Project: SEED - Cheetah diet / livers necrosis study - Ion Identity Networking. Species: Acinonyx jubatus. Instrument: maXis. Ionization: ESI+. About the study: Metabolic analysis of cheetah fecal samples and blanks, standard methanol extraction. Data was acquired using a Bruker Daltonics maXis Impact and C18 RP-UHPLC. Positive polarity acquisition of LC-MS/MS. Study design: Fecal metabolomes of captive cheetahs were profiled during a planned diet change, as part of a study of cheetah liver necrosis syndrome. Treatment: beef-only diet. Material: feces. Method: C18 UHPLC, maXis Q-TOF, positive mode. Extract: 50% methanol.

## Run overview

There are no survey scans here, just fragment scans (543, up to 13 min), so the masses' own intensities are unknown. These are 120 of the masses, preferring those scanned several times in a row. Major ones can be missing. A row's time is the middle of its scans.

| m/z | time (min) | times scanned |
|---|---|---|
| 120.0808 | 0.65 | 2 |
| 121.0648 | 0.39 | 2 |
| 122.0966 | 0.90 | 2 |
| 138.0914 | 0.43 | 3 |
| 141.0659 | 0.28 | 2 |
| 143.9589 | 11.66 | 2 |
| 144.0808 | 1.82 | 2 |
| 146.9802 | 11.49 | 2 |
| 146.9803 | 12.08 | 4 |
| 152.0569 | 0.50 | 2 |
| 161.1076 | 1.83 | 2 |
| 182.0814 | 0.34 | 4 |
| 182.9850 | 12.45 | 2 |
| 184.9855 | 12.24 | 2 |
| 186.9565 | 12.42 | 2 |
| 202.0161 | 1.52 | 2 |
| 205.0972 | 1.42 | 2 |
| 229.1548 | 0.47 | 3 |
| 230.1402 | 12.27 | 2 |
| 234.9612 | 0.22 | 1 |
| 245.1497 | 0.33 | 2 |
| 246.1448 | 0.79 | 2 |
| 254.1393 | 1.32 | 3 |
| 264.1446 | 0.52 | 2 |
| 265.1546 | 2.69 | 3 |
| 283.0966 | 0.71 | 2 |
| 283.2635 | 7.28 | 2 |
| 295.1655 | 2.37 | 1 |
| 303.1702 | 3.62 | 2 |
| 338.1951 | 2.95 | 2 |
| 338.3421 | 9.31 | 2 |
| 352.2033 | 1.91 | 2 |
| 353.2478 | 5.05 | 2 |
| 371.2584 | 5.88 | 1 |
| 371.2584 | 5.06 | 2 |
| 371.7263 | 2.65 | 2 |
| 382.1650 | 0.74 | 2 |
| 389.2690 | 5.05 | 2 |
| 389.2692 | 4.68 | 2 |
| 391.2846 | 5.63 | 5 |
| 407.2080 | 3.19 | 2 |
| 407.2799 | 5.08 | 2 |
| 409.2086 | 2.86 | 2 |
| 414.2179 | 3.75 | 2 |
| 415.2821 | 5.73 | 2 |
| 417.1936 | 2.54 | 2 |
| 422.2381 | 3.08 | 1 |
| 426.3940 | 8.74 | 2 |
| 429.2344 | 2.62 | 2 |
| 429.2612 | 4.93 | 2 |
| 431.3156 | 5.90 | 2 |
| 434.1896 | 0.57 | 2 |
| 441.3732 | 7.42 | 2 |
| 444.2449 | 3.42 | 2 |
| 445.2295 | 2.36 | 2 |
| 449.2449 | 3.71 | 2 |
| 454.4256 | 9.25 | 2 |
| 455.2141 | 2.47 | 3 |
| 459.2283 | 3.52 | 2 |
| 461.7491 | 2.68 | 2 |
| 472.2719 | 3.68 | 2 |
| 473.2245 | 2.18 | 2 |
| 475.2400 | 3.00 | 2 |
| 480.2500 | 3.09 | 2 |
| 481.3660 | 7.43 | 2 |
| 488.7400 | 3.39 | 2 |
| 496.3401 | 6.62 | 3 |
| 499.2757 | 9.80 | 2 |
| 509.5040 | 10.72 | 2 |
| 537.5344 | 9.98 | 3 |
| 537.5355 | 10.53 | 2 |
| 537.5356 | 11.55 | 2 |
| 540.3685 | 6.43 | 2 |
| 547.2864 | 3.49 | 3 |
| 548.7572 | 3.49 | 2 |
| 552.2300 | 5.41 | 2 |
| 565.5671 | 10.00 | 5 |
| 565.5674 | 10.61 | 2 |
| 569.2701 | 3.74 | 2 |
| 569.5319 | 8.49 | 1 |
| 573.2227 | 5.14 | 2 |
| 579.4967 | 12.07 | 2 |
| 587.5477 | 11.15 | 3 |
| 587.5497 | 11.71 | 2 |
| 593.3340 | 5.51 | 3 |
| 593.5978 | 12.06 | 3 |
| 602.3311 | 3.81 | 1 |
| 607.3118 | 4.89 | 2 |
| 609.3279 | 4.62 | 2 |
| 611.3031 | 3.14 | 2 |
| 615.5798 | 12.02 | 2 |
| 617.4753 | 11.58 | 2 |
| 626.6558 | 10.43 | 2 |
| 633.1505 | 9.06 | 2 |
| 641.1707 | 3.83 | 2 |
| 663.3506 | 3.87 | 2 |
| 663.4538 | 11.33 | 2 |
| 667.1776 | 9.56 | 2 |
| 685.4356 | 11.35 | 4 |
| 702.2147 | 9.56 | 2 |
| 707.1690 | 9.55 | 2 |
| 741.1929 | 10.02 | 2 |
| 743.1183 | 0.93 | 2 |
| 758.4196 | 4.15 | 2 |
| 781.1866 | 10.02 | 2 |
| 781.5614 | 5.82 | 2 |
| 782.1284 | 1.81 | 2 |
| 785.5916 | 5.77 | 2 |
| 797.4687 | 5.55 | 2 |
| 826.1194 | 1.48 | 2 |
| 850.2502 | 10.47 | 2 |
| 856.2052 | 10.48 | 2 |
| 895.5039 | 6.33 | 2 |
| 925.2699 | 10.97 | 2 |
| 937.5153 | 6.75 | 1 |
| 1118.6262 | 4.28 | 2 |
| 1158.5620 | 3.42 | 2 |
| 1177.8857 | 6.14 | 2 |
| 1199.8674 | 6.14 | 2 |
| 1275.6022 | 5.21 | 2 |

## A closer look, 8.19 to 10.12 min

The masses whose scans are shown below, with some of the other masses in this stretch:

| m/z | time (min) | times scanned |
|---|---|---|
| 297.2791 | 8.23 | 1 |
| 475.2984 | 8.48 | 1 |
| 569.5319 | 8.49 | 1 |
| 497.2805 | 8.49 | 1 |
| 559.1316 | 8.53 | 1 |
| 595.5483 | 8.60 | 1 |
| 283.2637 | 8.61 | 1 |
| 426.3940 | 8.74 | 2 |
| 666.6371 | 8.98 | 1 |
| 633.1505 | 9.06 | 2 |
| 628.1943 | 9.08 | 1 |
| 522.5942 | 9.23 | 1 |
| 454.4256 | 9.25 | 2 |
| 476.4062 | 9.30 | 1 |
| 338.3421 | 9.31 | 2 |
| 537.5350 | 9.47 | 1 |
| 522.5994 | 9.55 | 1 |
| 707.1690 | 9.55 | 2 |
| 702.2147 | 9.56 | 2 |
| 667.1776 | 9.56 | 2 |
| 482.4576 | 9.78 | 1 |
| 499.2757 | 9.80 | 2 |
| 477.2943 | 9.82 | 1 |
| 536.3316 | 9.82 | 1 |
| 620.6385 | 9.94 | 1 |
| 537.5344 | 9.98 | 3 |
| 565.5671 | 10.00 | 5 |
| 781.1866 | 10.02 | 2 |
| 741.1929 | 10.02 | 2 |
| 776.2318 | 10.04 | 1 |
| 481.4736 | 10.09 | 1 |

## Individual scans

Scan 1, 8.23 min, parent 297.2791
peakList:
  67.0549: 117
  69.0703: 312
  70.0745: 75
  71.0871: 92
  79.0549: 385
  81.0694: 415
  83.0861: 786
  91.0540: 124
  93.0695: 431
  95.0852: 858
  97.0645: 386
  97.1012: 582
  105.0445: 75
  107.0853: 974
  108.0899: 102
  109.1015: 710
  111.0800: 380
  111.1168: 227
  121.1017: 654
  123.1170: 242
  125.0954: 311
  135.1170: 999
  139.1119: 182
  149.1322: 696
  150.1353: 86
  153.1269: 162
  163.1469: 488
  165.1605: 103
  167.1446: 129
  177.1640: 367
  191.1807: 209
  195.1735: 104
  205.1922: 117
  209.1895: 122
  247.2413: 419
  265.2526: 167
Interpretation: Mass differences fit CH4O to 265.2526. Assigned ions: 135.1170 C10H15+, 107.0853 C8H11+, 95.0852 C7H11+, 83.0861 C6H11+. C19H37O2+; most likely C19H36O2 as [M+H]+. No structure assigned. Confidence 0.83.

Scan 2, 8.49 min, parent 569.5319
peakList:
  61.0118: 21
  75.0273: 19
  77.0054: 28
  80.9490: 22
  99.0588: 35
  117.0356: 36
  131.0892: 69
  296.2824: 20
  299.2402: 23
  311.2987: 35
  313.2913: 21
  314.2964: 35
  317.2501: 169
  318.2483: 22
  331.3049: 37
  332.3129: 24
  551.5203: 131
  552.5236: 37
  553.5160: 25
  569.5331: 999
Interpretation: Reads as inorganic or metal-containing ion. This scan alone may not settle the call. Confidence 0.78.

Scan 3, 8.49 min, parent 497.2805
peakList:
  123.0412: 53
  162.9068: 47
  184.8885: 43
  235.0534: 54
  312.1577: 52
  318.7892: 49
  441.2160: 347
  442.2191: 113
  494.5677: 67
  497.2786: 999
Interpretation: Ion formula C28H43NaO4P+; adduct and structure open. This ion alone may not settle the call.

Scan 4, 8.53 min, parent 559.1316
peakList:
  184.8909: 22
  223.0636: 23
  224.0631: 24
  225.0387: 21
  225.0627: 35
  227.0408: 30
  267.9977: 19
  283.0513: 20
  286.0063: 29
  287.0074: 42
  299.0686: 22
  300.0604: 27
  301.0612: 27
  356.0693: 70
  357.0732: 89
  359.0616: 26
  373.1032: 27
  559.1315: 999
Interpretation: Reads as siloxane background ion. This scan alone may not settle the call. Confidence 0.93.

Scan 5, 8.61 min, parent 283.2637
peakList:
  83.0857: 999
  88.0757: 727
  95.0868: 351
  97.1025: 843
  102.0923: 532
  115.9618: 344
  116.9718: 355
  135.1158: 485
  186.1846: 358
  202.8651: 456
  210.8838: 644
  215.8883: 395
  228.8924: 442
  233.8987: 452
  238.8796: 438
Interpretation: Ion formula probably C18H35O2+. This scan alone may not settle the call. Much of the strong signal is not assigned to this ion.

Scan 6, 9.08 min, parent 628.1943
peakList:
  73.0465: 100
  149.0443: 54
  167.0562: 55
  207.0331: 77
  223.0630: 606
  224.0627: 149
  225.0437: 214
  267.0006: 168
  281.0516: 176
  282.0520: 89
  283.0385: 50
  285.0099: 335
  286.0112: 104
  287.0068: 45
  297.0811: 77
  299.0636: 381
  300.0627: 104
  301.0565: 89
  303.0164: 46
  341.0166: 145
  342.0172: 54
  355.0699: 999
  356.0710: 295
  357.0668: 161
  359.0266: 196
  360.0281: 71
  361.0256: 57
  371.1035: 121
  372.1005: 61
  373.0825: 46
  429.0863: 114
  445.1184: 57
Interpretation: Low-mass fragments fit 167.0562 C6H7N4O2+, 149.0443 C5H9O5+. No formula scored well. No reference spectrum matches.

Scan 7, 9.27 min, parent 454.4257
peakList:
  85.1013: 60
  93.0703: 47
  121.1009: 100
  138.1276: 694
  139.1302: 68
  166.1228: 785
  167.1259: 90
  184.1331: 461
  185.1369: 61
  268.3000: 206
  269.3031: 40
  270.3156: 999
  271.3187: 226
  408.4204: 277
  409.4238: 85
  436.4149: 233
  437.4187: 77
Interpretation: Mass differences fit H2O to 436.4149, CH2O2 to 408.4204. Fragments: 270.3156 C18H40N+, 166.1228 C10H16NO+. Tentatively 10-(octadecylamino)-10-oxodecanoic acid, CCCCCCCCCCCCCCCCCCNC(=O)CCCCCCCCC(=O)O or a related isomer (C28H55NO3, [M+H]+). Confidence 0.69. Class: Fatty Acyls.

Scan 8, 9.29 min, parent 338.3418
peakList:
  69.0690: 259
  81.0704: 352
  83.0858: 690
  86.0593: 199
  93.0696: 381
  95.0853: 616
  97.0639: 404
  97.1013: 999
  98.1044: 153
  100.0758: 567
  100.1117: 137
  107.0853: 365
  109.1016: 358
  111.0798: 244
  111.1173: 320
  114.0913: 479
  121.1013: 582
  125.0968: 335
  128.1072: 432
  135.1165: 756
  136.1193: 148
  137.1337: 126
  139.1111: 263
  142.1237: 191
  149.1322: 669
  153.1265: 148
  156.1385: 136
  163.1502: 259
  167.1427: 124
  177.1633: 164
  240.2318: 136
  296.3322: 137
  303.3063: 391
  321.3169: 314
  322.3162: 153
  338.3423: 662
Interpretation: Mass differences fit C2H2O to 296.3322. C22H44NO+; most likely C22H43NO as [M+H]+. No structure assigned. Confidence 0.96. Class: Fatty Acyls.

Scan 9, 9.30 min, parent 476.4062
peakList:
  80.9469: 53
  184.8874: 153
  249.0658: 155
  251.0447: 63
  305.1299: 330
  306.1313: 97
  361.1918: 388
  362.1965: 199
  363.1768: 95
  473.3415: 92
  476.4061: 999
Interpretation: Comes out with scan 7, and the two masses fit one molecule, C28H55NO3, as [M+H]+ there and [M+Na]+ here. The ion is then C28H55NNaO3+.

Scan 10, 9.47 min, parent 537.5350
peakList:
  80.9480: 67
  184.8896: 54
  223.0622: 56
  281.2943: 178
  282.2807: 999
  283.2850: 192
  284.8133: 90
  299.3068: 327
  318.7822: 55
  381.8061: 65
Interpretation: Peaks explained: 299.3068 C18H39N2O+, 281.2943 C18H37N2+. Ion formula C34H69N2O2+; adduct and structure open.

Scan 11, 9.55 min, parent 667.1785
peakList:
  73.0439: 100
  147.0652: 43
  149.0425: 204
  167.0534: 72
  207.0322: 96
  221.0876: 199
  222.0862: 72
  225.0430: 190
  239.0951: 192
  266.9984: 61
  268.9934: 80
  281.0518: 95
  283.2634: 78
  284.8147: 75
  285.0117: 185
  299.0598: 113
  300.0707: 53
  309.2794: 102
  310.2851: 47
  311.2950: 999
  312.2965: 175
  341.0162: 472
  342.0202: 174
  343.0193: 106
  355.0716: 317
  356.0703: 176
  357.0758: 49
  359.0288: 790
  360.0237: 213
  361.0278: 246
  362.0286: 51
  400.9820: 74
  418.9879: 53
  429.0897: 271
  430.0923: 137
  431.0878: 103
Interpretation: Reads as siloxane background ion. Confidence 0.95.

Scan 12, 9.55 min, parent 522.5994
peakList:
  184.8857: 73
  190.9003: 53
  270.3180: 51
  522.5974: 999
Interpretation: Ion formula probably C36H76N+. This scan alone may not settle the call.

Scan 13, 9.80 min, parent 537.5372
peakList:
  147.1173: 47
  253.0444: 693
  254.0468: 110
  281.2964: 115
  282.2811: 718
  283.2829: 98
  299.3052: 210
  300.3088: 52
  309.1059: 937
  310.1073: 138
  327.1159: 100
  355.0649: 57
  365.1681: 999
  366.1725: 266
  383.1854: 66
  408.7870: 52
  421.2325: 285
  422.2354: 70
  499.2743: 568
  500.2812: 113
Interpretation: Assigned ions: 299.3052 C18H39N2O+, 147.1173 C11H15+. Ion formula C34H69N2O2+; adduct and structure open. Much of the strong signal is not assigned to this ion.

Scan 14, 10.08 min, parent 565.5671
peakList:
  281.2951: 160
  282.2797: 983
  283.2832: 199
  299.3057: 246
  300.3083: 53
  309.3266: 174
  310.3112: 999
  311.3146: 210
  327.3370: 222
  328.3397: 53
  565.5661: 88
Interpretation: Assigned product ions: 310.3112 C20H40NO+, 282.2797 C18H36NO+. Likely N-[2-(hexadecanoylamino)ethyl]octadecanamide, CCCCCCCCCCCCCCCCCC(=O)NCCNC(=O)CCCCCCCCCCCCCCC or a close isomer (C36H72N2O2, [M+H]+). Confidence 0.73.

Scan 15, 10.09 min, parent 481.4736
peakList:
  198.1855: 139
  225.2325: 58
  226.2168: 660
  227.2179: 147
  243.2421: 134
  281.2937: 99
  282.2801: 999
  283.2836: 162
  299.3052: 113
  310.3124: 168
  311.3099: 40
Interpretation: Fragments: 299.3052 C18H39N2O+, 282.2801 C18H36NO+, 226.2168 C14H28NO+, 225.2325 C14H29N2+, 198.1855 C12H24NO+. C30H61N2O2+; most likely C30H60N2O2 as [M+H]+. No structure assigned. Confidence 0.97.
Structure candidates for C30H60N2O2 [M+H]+, most likely first:
  CCCCCCCCCCCCCCCC(=O)NCCNC(=O)CCCCCCCCCCC (in silico): 0.18
  something else: 0.82

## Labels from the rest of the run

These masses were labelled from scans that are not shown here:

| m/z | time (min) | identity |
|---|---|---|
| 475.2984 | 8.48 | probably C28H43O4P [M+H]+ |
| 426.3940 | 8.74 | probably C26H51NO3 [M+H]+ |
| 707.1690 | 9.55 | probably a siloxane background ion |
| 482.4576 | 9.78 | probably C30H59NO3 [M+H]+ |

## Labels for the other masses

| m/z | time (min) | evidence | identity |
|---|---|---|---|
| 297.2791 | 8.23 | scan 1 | probably C19H36O2 [M+H]+ |
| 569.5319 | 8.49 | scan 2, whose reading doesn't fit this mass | no label |
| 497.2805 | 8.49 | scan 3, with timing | probably [M+Na]+ of the molecule that gives 475.2984 (C28H43O4P) |
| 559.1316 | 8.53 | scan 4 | probably a siloxane background ion |
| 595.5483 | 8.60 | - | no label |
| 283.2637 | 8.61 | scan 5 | tentatively C18H35O2+ (the spectrum may be mixed) |
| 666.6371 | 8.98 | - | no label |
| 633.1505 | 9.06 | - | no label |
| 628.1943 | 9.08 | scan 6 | no label |
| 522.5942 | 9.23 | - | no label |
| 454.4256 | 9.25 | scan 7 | tentatively 10-(octadecylamino)-10-oxodecanoic acid or an isomer, C28H55NO3 [M+H]+, usually a lab contaminant |
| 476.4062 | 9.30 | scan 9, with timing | probably [M+Na]+ of the molecule that gives 454.4256 (tentatively 10-(octadecylamino)-10-oxodecanoic acid or an isomer), usually a lab contaminant |
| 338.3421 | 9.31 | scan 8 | probably C22H43NO [M+H]+ |
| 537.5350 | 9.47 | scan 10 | probably C34H69N2O2+ |
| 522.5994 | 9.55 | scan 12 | tentatively C36H76N+ |
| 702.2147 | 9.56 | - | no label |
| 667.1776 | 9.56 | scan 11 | probably a siloxane background ion |
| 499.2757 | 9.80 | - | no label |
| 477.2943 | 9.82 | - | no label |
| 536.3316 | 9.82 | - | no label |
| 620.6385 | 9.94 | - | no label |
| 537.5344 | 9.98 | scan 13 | probably C34H69N2O2+ (the spectrum may be mixed) |
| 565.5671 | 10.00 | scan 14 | likely N-[2-(hexadecanoylamino)ethyl]octadecanamide or an isomer, C36H72N2O2 [M+H]+, usually a lab contaminant |
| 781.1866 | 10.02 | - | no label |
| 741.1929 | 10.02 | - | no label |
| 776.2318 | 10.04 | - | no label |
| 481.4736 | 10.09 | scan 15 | probably C30H60N2O2 [M+H]+ |

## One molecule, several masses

- At 8.48 min, 2 masses probably come from one molecule, C28H43O4P: 475.2984 [M+H]+ and 497.2805 [M+Na]+.
- At 9.25 min, 2 masses probably come from one molecule, tentatively 10-(octadecylamino)-10-oxodecanoic acid or an isomer (C28H55NO3), usually a lab contaminant: 454.4256 [M+H]+ and 476.4062 [M+Na]+.